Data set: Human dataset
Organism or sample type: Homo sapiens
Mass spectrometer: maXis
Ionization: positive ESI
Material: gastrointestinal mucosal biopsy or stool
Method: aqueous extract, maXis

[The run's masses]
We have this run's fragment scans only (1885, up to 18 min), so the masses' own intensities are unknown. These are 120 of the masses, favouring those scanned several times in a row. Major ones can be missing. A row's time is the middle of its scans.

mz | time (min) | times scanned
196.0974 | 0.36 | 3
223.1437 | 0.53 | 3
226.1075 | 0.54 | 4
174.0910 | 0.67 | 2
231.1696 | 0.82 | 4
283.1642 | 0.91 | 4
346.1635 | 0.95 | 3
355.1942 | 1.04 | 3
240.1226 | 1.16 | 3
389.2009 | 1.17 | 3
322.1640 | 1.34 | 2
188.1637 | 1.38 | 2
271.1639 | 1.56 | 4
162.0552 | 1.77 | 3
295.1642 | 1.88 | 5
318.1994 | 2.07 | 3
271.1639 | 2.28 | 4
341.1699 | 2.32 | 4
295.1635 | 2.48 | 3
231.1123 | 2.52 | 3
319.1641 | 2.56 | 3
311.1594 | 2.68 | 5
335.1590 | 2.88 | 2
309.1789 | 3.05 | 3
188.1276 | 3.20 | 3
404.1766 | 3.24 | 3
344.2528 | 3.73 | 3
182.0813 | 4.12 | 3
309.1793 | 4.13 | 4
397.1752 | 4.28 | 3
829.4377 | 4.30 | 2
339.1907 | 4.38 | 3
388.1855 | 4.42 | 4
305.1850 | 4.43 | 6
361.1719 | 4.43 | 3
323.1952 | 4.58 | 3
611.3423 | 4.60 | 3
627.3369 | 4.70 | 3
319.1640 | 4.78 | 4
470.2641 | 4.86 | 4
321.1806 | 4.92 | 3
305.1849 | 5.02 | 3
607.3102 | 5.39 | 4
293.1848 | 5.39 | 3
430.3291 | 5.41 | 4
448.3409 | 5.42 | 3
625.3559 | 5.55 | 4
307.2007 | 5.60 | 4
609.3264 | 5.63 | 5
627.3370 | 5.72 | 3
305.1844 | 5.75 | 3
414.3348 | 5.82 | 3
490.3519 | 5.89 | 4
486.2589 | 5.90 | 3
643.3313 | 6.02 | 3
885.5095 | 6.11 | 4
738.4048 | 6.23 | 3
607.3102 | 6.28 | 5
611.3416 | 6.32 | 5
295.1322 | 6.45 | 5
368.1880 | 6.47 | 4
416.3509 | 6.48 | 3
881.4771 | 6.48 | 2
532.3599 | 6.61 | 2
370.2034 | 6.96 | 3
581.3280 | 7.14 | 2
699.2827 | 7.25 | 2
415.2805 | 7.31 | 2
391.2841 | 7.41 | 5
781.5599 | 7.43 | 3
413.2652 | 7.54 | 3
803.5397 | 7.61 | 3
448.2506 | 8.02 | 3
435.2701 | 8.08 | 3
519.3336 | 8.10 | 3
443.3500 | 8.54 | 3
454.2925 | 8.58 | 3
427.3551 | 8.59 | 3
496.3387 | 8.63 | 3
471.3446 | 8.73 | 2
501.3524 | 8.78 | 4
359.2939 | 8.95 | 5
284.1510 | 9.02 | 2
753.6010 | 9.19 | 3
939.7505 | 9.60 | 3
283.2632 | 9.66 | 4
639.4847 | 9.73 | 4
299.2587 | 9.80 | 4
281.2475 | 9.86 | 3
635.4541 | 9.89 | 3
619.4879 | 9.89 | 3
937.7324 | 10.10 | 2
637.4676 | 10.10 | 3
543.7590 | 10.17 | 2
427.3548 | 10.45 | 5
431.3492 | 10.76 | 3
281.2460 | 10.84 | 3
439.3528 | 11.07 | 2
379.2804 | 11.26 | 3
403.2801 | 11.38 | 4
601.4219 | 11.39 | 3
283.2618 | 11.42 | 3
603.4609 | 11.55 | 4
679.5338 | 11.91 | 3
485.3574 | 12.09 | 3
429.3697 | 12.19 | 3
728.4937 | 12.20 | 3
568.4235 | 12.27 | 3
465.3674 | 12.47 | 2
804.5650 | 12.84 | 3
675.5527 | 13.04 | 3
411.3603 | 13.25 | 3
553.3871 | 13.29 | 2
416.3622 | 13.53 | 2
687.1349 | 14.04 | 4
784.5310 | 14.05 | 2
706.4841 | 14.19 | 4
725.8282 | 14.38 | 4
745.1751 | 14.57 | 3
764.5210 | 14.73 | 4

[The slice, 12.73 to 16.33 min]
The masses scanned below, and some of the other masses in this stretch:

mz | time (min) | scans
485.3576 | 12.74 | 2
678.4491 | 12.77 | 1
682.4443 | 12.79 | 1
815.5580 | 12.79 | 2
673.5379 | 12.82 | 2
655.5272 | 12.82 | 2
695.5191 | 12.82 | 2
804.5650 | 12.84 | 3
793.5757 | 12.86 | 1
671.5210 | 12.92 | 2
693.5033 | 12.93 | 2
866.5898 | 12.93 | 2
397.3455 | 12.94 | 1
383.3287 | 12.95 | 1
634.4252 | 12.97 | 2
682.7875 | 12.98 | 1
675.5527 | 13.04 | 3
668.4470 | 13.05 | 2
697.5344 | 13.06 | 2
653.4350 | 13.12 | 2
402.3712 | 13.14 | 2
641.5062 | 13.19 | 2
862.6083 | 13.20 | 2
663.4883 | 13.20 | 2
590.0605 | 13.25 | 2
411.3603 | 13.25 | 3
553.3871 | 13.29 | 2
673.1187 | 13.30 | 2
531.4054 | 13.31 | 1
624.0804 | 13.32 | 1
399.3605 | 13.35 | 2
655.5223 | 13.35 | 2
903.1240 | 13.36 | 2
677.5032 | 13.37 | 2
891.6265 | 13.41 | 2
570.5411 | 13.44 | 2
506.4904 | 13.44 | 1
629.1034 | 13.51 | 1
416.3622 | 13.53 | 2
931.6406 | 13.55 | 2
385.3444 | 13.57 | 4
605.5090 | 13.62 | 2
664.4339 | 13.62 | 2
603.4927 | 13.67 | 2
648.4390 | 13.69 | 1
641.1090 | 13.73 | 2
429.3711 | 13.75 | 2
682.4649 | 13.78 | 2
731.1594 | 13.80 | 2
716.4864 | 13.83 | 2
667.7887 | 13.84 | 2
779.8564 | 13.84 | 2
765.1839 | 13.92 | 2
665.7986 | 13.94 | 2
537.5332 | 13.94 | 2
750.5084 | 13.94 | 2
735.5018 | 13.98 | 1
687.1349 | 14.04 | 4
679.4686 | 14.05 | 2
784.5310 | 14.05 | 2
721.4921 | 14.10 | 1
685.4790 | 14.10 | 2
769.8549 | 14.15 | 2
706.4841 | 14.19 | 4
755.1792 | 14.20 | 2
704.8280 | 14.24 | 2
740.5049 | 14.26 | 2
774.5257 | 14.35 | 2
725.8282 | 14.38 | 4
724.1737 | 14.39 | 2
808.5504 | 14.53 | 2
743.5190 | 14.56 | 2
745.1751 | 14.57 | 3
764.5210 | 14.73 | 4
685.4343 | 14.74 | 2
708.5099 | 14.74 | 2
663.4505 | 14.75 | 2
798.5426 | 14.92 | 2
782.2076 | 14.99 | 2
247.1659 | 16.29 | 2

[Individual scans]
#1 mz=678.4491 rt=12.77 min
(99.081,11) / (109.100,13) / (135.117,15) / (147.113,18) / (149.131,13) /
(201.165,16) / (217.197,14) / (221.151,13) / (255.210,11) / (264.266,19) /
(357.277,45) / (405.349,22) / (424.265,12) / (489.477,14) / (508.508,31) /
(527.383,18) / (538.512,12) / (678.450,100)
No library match. No formula scored well. Small ions: 135.117 C10H15+.

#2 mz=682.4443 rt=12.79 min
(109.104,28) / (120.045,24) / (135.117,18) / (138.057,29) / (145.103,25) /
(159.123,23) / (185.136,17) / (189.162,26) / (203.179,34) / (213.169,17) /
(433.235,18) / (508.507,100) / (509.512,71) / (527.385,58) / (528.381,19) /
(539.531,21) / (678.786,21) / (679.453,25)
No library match. No formula scored well. Small ions: 135.117 C10H15+.

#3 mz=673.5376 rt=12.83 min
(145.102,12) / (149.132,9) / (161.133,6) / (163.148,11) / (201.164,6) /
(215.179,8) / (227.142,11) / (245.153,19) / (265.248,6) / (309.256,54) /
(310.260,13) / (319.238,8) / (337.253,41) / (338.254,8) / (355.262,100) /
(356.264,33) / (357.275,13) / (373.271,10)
C42H73O6+; most likely C42H72O6 as [M+H]+. No structure assigned. Confidence 0.96. Class: Steroids and steroid derivatives.
Peak formulas, by exact mass: 145.102 C11H13+; 149.132 C11H17+; 161.133 C12H17+; 163.148 C12H19+; 201.164 C15H21+; 215.179 C16H23+; 227.142 C16H19O+; 245.153 C16H21O2+; 309.256 C23H33+; 337.253 C24H33O+; 355.262 C24H35O2+
Possible structures for C42H72O6 [M+H]+ (probability): CCCCCCC(O)CCCCCCCCCCC(=O)OC1CCC2(C)C(CCC3C2CC(=O)C2(C)C(C(C)CCC(=O)O)CCC32)C1 (in silico): 9%; CCCCCCCCC=CCCCCCCCC(=O)OC1CCC2(C)C(C1)CC(O)C1C2CC(O)C2(C)C(C(C)CCC(=O)O)CCC12: 7%; not listed: 84%

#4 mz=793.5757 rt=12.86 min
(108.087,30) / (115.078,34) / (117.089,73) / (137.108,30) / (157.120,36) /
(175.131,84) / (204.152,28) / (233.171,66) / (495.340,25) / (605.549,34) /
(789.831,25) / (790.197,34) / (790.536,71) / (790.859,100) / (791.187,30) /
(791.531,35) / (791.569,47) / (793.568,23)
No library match. No formula scored well. Small ions: 137.108 C8H13N2+.

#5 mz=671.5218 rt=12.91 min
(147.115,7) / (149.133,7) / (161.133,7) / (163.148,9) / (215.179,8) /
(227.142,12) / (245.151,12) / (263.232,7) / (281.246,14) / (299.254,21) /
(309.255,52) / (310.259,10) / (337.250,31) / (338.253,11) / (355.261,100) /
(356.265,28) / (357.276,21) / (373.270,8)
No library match. No formula scored well. Small ions: 163.148 C12H19+, 161.133 C12H17+, 149.133 C11H17+.

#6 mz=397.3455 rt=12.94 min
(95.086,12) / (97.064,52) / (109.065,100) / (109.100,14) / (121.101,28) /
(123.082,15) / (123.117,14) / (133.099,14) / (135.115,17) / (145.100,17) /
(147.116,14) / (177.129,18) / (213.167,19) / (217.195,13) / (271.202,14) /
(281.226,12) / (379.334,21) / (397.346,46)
Ion formula C28H45O+; adduct and structure open. Confidence 0.98. Class: Steroids and steroid derivatives.
Peak formulas, by exact mass: 95.086 C7H11+; 97.064 C6H9O+; 109.065 C7H9O+; 109.100 C8H13+; 121.101 C9H13+; 123.117 C9H15+; 145.100 C11H13+; 147.116 C11H15+; 177.129 C12H17O+; 217.195 C16H25+; 281.226 C21H29+; 379.334 C28H43+ (H2O lost); 397.346 C28H45O+ precursor

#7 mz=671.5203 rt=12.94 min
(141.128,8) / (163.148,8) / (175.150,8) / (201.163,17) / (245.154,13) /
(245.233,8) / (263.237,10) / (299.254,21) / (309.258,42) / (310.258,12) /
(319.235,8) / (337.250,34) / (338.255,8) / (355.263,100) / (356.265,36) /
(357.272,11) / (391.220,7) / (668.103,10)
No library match. No formula scored well. Small ions: 163.148 C12H19+, 141.128 C9H17O+.

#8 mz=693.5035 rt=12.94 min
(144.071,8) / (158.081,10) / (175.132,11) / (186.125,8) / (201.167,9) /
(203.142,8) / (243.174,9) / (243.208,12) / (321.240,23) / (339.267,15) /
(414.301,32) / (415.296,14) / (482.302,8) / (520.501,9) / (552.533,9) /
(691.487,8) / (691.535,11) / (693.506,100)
Best ion formula, uncertain: C42H70NaO6+. This ion alone may not settle the call.

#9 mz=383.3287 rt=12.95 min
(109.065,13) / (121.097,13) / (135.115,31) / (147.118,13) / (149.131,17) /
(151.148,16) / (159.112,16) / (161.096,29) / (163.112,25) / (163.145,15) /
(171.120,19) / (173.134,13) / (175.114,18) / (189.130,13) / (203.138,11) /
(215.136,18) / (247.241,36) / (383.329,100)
Ion formula C27H43O+; adduct and structure open.

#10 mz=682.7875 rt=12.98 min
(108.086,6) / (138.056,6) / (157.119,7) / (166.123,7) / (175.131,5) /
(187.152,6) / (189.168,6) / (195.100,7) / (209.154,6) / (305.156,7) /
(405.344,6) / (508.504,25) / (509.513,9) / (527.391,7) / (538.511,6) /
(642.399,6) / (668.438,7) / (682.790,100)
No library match. No formula scored well. Small ions: 166.123 C10H16NO+, 138.056 C7H8NO2+.

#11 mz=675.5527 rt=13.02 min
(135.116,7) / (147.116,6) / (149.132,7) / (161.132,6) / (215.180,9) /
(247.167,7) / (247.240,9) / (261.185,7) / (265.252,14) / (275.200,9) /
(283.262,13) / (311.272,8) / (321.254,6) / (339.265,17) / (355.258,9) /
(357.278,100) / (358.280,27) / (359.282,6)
C42H75O6+; most likely C42H74O6 as [M+H]+. No structure assigned. Confidence 0.88. Class: Steroids and steroid derivatives.
Peak formulas, by exact mass: 135.116 C10H15+; 149.132 C11H17+; 161.132 C12H17+; 215.180 C16H23+; 261.185 C17H25O2+; 265.252 C18H33O+; 275.200 C18H27O2+; 283.262 C18H35O2+; 311.272 C23H35+; 357.278 C24H37O2+
Possible structures for C42H74O6 [M+H]+ (probability): CCCCCCC(O)CCCCCCCCCCC(=O)OC1CCC2(C)C(CCC3C2CC(O)C2(C)C(C(C)CCC(=O)O)CCC32)C1 (in silico): 8%; CCCCCCC(O)CCCCCCCCCCC(=O)OC1CCC2(C)C(C1)CC(O)C1C2CCC2(C)C(C(C)CCC(=O)O)CCC12 (in silico): 6%; not listed: 86%

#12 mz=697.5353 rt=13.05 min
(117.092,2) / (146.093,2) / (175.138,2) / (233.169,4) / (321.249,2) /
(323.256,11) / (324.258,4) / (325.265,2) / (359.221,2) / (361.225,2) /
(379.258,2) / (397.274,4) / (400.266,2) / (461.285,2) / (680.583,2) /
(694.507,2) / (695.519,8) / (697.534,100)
Appears at about the same time as scan 11, and the two masses fit one molecule, C42H74O6, as [M+H]+ there and [M+Na]+ here. That would make the ion C42H74NaO6+.

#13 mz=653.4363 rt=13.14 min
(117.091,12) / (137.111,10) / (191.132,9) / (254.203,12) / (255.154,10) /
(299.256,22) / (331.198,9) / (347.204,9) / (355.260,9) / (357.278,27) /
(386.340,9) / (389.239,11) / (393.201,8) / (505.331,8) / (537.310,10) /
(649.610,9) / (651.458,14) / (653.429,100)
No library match. No formula scored well. Small ions: 117.091 C6H13O2+.

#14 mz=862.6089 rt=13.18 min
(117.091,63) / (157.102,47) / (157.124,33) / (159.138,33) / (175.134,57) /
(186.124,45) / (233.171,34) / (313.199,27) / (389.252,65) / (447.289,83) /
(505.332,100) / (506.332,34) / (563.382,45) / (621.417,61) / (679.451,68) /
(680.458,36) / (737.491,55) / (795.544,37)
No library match. No formula scored well. Small ions: 159.138 C9H19O2+, 157.102 C12H13+.

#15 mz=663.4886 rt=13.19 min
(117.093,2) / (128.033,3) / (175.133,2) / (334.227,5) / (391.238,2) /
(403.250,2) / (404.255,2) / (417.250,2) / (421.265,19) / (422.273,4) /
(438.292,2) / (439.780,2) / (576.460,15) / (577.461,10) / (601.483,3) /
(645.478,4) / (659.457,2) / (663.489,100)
Best ion formula, uncertain: C36H68N2NaO7+. Confidence 0.58.
Peak formulas, by exact mass: 128.033 C5H6NO3+; 175.133 C9H19O3+; 404.255 C22H37NaO5+•; 421.265 C21H38N2NaO5+; 577.461 C34H61N2O5+; 645.478 C36H66N2NaO6+ (H2O lost); 663.489 C36H68N2NaO7+ precursor
Possible structures for C36H68N2O7 [M+Na]+ (probability): CC(C)CCCCCCCCCCCC(=O)OC(CCCCCCCCCCC(C)C)CC(=O)NCC(=O)NC(CO)C(=O)O: 38%; Topostin D (D640), CCCCCCCCCCCCCC(CC(=O)NCC(=O)NC(CO)C(=O)O)OC(=O)CCCCCCCCCCCC(C)C: 6%; not listed: 56%

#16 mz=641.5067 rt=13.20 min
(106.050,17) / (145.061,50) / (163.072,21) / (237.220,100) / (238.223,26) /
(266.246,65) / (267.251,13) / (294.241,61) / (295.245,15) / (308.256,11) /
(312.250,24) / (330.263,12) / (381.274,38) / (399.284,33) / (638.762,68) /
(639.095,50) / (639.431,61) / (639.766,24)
Tentatively CCCCCCCCCCCC(=O)OC(CCCCCCCCCC)CCCCCCCC(=O)NCC(=O)NC(CO)C(=O)O or a related isomer (C36H68N2O7, [M+H]+).

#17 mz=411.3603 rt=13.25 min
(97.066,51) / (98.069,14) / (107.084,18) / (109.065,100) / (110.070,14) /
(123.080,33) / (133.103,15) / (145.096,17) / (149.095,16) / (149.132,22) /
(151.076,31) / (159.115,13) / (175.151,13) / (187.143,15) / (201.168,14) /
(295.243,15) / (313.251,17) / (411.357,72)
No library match. Candidate ion formulas, none certain: C29H47O+, score 0.72. Assuming C29H47O+: fragments: 313.251 C22H33O+, 295.243 C22H31+, 149.132 C11H17+, 123.080 C8H11O+, 109.065 C7H9O+, 107.084 C8H11+, 97.066 C6H9O+.

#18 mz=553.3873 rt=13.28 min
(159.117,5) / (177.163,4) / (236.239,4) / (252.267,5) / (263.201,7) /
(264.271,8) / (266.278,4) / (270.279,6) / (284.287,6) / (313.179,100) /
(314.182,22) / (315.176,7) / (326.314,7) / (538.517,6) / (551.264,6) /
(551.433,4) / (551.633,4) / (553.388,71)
Best ion formula, uncertain: C30H58NaO5S+. A better scan would help confirm this. Confidence 0.69.
Peak formulas, by exact mass: 159.117 C12H15+; 177.163 C13H21+; 263.201 C17H27O2+; 313.179 C15H30NaO3S+; 553.388 C30H58NaO5S+ precursor
Possible structures for C30H58O5S [M+Na]+ (probability): Didodecyl 3,3'-sulphinylbispropionate, CCCCCCCCCCCCOC(=O)CC[S+]([O-])CCC(=O)OCCCCCCCCCCCC: 24%; not listed: 76%

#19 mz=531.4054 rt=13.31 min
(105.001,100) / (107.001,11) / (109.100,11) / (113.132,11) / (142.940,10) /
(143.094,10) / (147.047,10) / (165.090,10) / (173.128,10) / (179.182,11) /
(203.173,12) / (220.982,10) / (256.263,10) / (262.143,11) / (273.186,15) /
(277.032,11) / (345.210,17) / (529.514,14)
[M+H]+ of C30H58O5S; probably Didodecyl 3,3'-sulphinylbispropionate, CCCCCCCCCCCCOC(=O)CC[S+]([O-])CCC(=O)OCCCCCCCCCCCC or a near isomer. Confidence 0.72. Class: Carboxylic acids and derivatives.
Peak formulas, by exact mass: 105.001 C3H5O2S+; 113.132 C8H17+; 147.047 C6H11O2S+; 273.186 C18H25O2+; 345.210 C18H33O4S+

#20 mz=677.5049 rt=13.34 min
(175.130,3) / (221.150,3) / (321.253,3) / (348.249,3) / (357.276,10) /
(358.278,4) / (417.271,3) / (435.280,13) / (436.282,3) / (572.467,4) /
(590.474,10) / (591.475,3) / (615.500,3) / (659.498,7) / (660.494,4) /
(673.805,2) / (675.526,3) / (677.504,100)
Best ion formula, uncertain: C37H70N2NaO7+. Confidence 0.65. Class: Carboxylic acids and derivatives.
Peak formulas, by exact mass: 348.249 C19H35NNaO3+; 417.271 C22H38N2NaO4+; 435.280 C22H40N2NaO5+; 659.498 C37H68N2NaO6+ (H2O lost); 677.504 C37H70N2NaO7+ precursor
Possible structures for C37H70N2O7 [M+Na]+ (probability): CC(C)CCCCCCCCCCCC(=O)OC(CCCCCCCCCCCC(C)C)CC(=O)NCC(=O)NC(CO)C(=O)O: 38%; not listed: 62%

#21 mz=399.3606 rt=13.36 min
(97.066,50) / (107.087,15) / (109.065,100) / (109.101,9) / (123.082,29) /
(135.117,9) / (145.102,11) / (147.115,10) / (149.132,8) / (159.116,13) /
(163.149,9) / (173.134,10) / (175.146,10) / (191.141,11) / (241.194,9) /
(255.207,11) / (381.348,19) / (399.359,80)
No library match. Candidate ion formulas, none certain: C28H47O+, score 0.92. Assuming C28H47O+: assigned product ions: 241.194 C18H25+, 163.149 C12H19+, 149.132 C11H17+, 145.102 C11H13+, 135.117 C10H15+, 109.101 C8H13+, 109.065 C7H9O+, 97.066 C6H9O+.

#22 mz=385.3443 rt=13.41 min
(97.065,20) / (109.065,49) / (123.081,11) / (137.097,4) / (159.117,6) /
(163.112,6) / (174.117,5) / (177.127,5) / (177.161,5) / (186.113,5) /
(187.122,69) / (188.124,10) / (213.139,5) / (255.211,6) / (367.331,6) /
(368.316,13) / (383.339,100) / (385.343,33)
Ion formula C27H45O+; adduct and structure open. A better scan would help confirm this. Much of the strong signal is not assigned to this ion.

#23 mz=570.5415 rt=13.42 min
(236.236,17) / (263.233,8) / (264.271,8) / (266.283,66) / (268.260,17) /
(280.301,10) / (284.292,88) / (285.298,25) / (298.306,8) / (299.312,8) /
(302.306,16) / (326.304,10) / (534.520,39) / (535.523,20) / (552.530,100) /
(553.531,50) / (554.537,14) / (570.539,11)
Best ion formula, uncertain: C35H72NO4+. A better scan would help confirm this.

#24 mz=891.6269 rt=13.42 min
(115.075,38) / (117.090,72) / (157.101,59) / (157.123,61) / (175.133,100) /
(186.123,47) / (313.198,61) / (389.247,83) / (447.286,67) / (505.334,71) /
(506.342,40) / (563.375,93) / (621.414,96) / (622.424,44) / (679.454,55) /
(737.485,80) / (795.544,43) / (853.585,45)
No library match. No formula scored well. Small ions: 157.123 C9H17O2+, 157.101 C12H13+.

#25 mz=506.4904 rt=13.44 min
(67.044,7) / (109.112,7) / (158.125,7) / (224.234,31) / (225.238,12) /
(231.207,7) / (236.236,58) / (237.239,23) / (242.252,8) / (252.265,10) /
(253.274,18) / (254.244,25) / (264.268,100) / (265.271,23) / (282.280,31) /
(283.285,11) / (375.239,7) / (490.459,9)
ceramide; Cer 33:1;O2; C33H65NO3; [M+H-H2O]+.
Peak formulas, by exact mass: 236.236 C16H30N+; 264.268 C18H34N+; 282.280 C18H36NO+; 490.459 C32H60NO2+ (CH4 lost)

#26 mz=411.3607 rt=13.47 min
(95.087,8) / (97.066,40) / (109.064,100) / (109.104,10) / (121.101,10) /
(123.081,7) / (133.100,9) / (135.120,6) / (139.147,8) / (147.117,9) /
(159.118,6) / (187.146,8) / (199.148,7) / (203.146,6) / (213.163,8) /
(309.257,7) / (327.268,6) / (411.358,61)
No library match. No formula scored well. Small ions: 159.118 C12H15+, 147.117 C11H15+, 123.081 C8H11O+, 121.101 C9H13+.

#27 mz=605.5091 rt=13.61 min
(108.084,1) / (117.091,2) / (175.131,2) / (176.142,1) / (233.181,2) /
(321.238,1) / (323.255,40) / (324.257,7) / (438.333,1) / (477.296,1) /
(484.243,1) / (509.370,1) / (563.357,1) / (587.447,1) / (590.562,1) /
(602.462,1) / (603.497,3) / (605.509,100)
C36H70NaO5+; most likely C36H70O5 as [M+Na]+. No structure assigned. This ion alone may not settle the call. Confidence 0.75.
Peak formulas, by exact mass: 117.091 C6H13O2+; 323.255 C18H36NaO3+; 605.509 C36H70NaO5+ precursor

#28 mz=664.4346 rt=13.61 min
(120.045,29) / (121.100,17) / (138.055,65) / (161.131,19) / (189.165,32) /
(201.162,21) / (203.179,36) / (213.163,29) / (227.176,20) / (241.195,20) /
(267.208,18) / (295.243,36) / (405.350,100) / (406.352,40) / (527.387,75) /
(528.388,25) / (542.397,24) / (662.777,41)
C44H58NO4+; most likely C44H57NO4 as [M+H]+. No structure assigned. Confidence 0.89.
Peak formulas, by exact mass: 120.045 C7H6NO+; 121.100 C9H13+; 138.055 C7H8NO2+; 189.165 C14H21+; 203.179 C15H23+; 213.163 C16H21+; 241.195 C18H25+; 295.243 C22H31+; 405.350 C30H45+; 527.387 C37H51O2+; 542.397 C37H52NO2+
Possible structures (probability): Zucchini factor B, CC1(COC(=O)c2ccccc2)CCC2(C)CCC3(C)C4=CCC5C(C)(CCC(OC(=O)c6ccc(N)cc6)C5(C)C)C4=CCC3(C)C2C1 as [M+H]+: 50%; 7-Epizucchini factor A, CC1(COC(=O)c2ccccc2)CCC2(C)CCC3(C)C4=C(CCC3(C)C2C1)C1(C)CCC(OC(=O)c2ccc(N)cc2)C(C)(C)C1CC4O as [M+H-H2O]+: 5%; not listed: 45%

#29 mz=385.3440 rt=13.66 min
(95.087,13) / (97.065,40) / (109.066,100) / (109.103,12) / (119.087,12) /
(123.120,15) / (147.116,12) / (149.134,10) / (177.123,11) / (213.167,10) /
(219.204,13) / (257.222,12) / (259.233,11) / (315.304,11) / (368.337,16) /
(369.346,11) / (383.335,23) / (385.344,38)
Ion formula C27H45O+; adduct and structure open. Confidence 1.00. Class: Steroids and steroid derivatives.
Peak formulas, by exact mass: 97.065 C6H9O+; 109.066 C7H9O+; 147.116 C11H15+; 315.304 C23H39+ (C4H6O lost); 385.344 C27H45O+ precursor

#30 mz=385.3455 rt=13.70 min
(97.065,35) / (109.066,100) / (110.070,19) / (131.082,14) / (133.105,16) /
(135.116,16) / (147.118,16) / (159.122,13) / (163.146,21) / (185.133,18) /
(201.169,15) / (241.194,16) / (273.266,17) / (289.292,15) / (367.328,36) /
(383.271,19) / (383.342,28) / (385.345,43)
Ion formula C27H45O+; adduct and structure open. Much of the strong signal is not assigned to this ion.

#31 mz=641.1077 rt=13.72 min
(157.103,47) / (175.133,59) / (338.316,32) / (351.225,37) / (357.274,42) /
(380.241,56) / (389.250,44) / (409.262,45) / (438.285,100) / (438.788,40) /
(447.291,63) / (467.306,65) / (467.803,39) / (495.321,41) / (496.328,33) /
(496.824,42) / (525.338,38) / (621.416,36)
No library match. No formula scored well.

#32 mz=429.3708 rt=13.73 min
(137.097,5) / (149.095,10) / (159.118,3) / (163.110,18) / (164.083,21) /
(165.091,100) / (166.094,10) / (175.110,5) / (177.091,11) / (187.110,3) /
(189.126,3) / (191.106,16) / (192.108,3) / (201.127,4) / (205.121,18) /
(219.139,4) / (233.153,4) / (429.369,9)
C29H49O2+; most likely C29H48O2 as [M+H]+. No structure assigned. Confidence 0.73. Class: Prenol lipids.
Peak formulas, by exact mass: 137.097 C9H13O+; 149.095 C10H13O+; 164.083 C10H12O2+•; 165.091 C10H13O2+; 177.091 C11H13O2+; 191.106 C12H15O2+; 201.127 C14H17O+; 205.121 C13H17O2+; 219.139 C14H19O2+; 233.153 C15H21O2+; 429.369 C29H49O2+ precursor

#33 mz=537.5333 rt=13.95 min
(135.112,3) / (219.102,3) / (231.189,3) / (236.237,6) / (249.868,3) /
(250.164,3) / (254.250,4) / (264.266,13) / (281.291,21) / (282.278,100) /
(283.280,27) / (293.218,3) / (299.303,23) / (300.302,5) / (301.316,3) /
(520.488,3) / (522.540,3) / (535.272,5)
Ion formula C34H69N2O2+; adduct and structure open. A better scan would help confirm this. Confidence 0.92.
Peak formulas, by exact mass: 236.237 C16H30N+; 282.278 C18H36NO+
Possible structures for C34H68N2O2 [M+H]+ (probability): N-(1-amino-3-hydroxyoctadec-4-en-2-yl)hexadecanamide, CCCCCCCCCCCCCC=CC(O)C(CN)NC(=O)CCCCCCCCCCCCCCC: 6%; N-[2-(hexadecanoylamino)ethyl]hexadecanamide, CCCCCCCCCCCCCCCC(=O)NCCNC(=O)CCCCCCCCCCCCCCC: 5%; not listed: 89%

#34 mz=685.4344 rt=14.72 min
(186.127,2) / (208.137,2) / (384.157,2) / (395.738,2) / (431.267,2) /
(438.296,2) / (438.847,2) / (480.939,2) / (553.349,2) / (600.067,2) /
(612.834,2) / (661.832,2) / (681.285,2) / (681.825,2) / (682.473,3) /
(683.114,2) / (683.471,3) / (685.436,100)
Ion formula C42H63NaO4P+; adduct and structure open. This ion alone may not settle the call.

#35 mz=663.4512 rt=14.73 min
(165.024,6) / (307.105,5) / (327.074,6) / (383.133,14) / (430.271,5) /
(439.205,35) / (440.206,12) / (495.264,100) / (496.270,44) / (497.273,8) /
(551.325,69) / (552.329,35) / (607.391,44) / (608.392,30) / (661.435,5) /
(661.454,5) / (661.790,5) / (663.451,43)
[M+H]+ of C42H63O4P; best candidate, uncertain: Tris(2,4-di-tert-butylphenyl)phosphate, CC(C)(C)c1ccc(OP(=O)(Oc2ccc(C(C)(C)C)cc2C(C)(C)C)Oc2ccc(C(C)(C)C)cc2C(C)(C)C)c(C(C)(C)C)c1. Confidence 0.63. Class: Organic phosphoric acids and derivatives.
Peak formulas, by exact mass: 439.205 C26H32O4P+; 495.264 C30H40O4P+; 551.325 C34H48O4P+; 607.391 C38H56O4P+ (C4H8 lost); 663.451 C42H64O4P+ precursor
Possible structures for C42H63O4P [M+H]+ (probability): Tris(2,4-di-tert-butylphenyl)phosphate, CC(C)(C)c1ccc(OP(=O)(Oc2ccc(C(C)(C)C)cc2C(C)(C)C)Oc2ccc(C(C)(C)C)cc2C(C)(C)C)c(C(C)(C)C)c1: 63%; not listed: 37%

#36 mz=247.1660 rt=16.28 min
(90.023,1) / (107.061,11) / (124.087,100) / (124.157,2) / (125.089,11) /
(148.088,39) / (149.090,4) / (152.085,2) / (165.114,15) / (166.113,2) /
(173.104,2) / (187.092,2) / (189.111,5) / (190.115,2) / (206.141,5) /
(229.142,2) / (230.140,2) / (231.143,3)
Best ion formula, uncertain: C12H19N6+. Confidence 0.74.
Peak formulas, by exact mass: 107.061 C6H7N2+; 124.087 C6H10N3+; 148.088 C8H10N3+ (C4H9N3 lost); 165.114 C8H13N4+ (C4H6N2 lost); 206.141 C10H16N5+ (C2H3N lost)

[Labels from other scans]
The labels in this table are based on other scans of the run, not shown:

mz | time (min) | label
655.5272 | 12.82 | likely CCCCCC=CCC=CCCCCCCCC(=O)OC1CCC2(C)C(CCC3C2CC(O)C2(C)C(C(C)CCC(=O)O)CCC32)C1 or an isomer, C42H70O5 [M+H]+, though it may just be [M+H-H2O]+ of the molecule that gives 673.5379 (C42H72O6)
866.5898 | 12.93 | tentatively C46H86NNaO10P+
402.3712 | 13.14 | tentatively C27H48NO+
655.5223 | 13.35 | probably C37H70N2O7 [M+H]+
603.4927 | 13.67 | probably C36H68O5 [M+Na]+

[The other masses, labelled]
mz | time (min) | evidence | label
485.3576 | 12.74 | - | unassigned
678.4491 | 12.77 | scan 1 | unassigned
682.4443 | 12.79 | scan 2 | unassigned
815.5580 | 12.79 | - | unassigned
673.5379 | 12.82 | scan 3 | probably C42H72O6 [M+H]+
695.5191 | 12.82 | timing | probably [M+Na]+ of the molecule that gives 673.5379 (C42H72O6)
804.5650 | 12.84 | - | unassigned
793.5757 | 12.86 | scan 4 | unassigned
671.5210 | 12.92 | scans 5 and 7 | unassigned
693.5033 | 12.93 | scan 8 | tentatively C42H70NaO6+
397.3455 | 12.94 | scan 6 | C28H45O+
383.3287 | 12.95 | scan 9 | probably C27H43O+
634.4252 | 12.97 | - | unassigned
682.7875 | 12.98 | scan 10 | unassigned
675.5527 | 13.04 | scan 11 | probably C42H74O6 [M+H]+
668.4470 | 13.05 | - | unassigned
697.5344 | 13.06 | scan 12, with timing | probably [M+Na]+ of the molecule that gives 675.5527 (C42H74O6)
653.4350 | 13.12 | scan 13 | unassigned
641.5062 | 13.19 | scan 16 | tentatively CCCCCCCCCCCC(=O)OC(CCCCCCCCCC)CCCCCCCC(=O)NCC(=O)NC(CO)C(=O)O or an isomer, C36H68N2O7 [M+H]+
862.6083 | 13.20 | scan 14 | unassigned
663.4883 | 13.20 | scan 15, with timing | probably [M+Na]+ of the molecule that gives 641.5062 (C36H68N2O7)
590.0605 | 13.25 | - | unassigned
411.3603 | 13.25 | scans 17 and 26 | unassigned
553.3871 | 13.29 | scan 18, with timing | probably [M+Na]+ of the molecule that gives 531.4054 (likely Didodecyl 3,3'-sulphinylbispropionate or an isomer), usually a lab contaminant
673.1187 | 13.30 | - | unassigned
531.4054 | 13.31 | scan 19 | likely Didodecyl 3,3'-sulphinylbispropionate or an isomer, C30H58O5S [M+H]+, usually a lab contaminant
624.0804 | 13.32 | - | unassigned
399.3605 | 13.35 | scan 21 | unassigned
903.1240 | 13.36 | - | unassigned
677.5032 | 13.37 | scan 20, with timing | probably [M+Na]+ of the molecule that gives 655.5223 (C37H70N2O7)
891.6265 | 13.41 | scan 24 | unassigned
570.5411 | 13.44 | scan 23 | tentatively C35H72NO4+
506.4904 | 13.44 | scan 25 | Cer 33:1;O2, C33H65NO3 [M+H-H2O]+
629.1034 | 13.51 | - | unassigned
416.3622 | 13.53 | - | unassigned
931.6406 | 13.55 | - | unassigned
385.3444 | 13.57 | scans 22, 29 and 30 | probably C27H45O+ (the spectrum may be mixed)
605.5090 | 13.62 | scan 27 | probably C36H70O5 [M+Na]+
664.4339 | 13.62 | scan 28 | probably C44H57NO4 [M+H]+
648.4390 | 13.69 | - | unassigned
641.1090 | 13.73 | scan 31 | unassigned
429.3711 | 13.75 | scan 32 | probably C29H48O2 [M+H]+
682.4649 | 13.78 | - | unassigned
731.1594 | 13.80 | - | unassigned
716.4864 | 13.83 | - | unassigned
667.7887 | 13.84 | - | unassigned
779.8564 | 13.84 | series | likely a PEG-type polymer or detergent, in a series with steps of C2H4O
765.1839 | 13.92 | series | likely a PEG-type polymer or detergent, in a series with steps of C2H4O
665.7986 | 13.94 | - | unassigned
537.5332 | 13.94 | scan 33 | probably C34H69N2O2+
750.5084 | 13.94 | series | likely a PEG-type polymer or detergent, in a series with steps of C2H4O
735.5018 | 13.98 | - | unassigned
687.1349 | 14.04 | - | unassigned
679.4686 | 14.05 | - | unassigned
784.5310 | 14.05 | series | likely a PEG-type polymer or detergent, in a series with steps of C2H4O
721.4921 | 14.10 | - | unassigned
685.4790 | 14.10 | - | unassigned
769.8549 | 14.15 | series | likely a PEG-type polymer or detergent, in a series with steps of C2H4O
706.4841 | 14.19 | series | likely a PEG-type polymer or detergent, in a series with steps of C2H4O
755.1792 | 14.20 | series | likely a PEG-type polymer or detergent, in a series with steps of C2H4O
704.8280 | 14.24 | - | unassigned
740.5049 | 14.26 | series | likely a PEG-type polymer or detergent, in a series with steps of C2H4O
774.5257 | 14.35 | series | likely a PEG-type polymer or detergent, in a series with steps of C2H4O
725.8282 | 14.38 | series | likely a PEG-type polymer or detergent, in a series with steps of C2H4O
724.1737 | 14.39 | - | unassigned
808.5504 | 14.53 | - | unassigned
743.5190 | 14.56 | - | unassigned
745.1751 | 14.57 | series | likely a PEG-type polymer or detergent, in a series with steps of C2H4O
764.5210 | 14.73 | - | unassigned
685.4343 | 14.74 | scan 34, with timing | probably [M+Na]+ of the molecule that gives 663.4505 (tentatively Tris(2,4-di-tert-butylphenyl)phosphate), usually a lab contaminant
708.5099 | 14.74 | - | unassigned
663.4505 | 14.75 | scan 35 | tentatively Tris(2,4-di-tert-butylphenyl)phosphate, C42H63O4P [M+H]+, usually a lab contaminant
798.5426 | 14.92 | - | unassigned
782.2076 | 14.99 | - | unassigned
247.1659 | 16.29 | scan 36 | tentatively C12H19N6+

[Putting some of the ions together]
- At 12.82 min, 2 masses probably come from one molecule, C42H72O6: 673.5379 [M+H]+ and 695.5191 [M+Na]+.
- At 13.04 min, 2 masses probably come from one molecule, C42H74O6: 675.5527 [M+H]+ and 697.5344 [M+Na]+.
- At 13.19 min, 2 masses probably come from one molecule, tentatively CCCCCCCCCCCC(=O)OC(CCCCCCCCCC)CCCCCCCC(=O)NCC(=O)NC(CO)C(=O)O or an isomer (C36H68N2O7): 641.5062 [M+H]+ and 663.4883 [M+Na]+.
- At 13.31 min, 2 masses probably come from one molecule, likely Didodecyl 3,3'-sulphinylbispropionate or an isomer (C30H58O5S), usually a lab contaminant: 531.4054 [M+H]+ and 553.3871 [M+Na]+.
- At 13.35 min, 2 masses probably come from one molecule, C37H70N2O7: 655.5223 [M+H]+ and 677.5032 [M+Na]+.
- At 14.75 min, 2 masses probably come from one molecule, tentatively Tris(2,4-di-tert-butylphenyl)phosphate (C42H63O4P), usually a lab contaminant: 663.4505 [M+H]+ and 685.4343 [M+Na]+.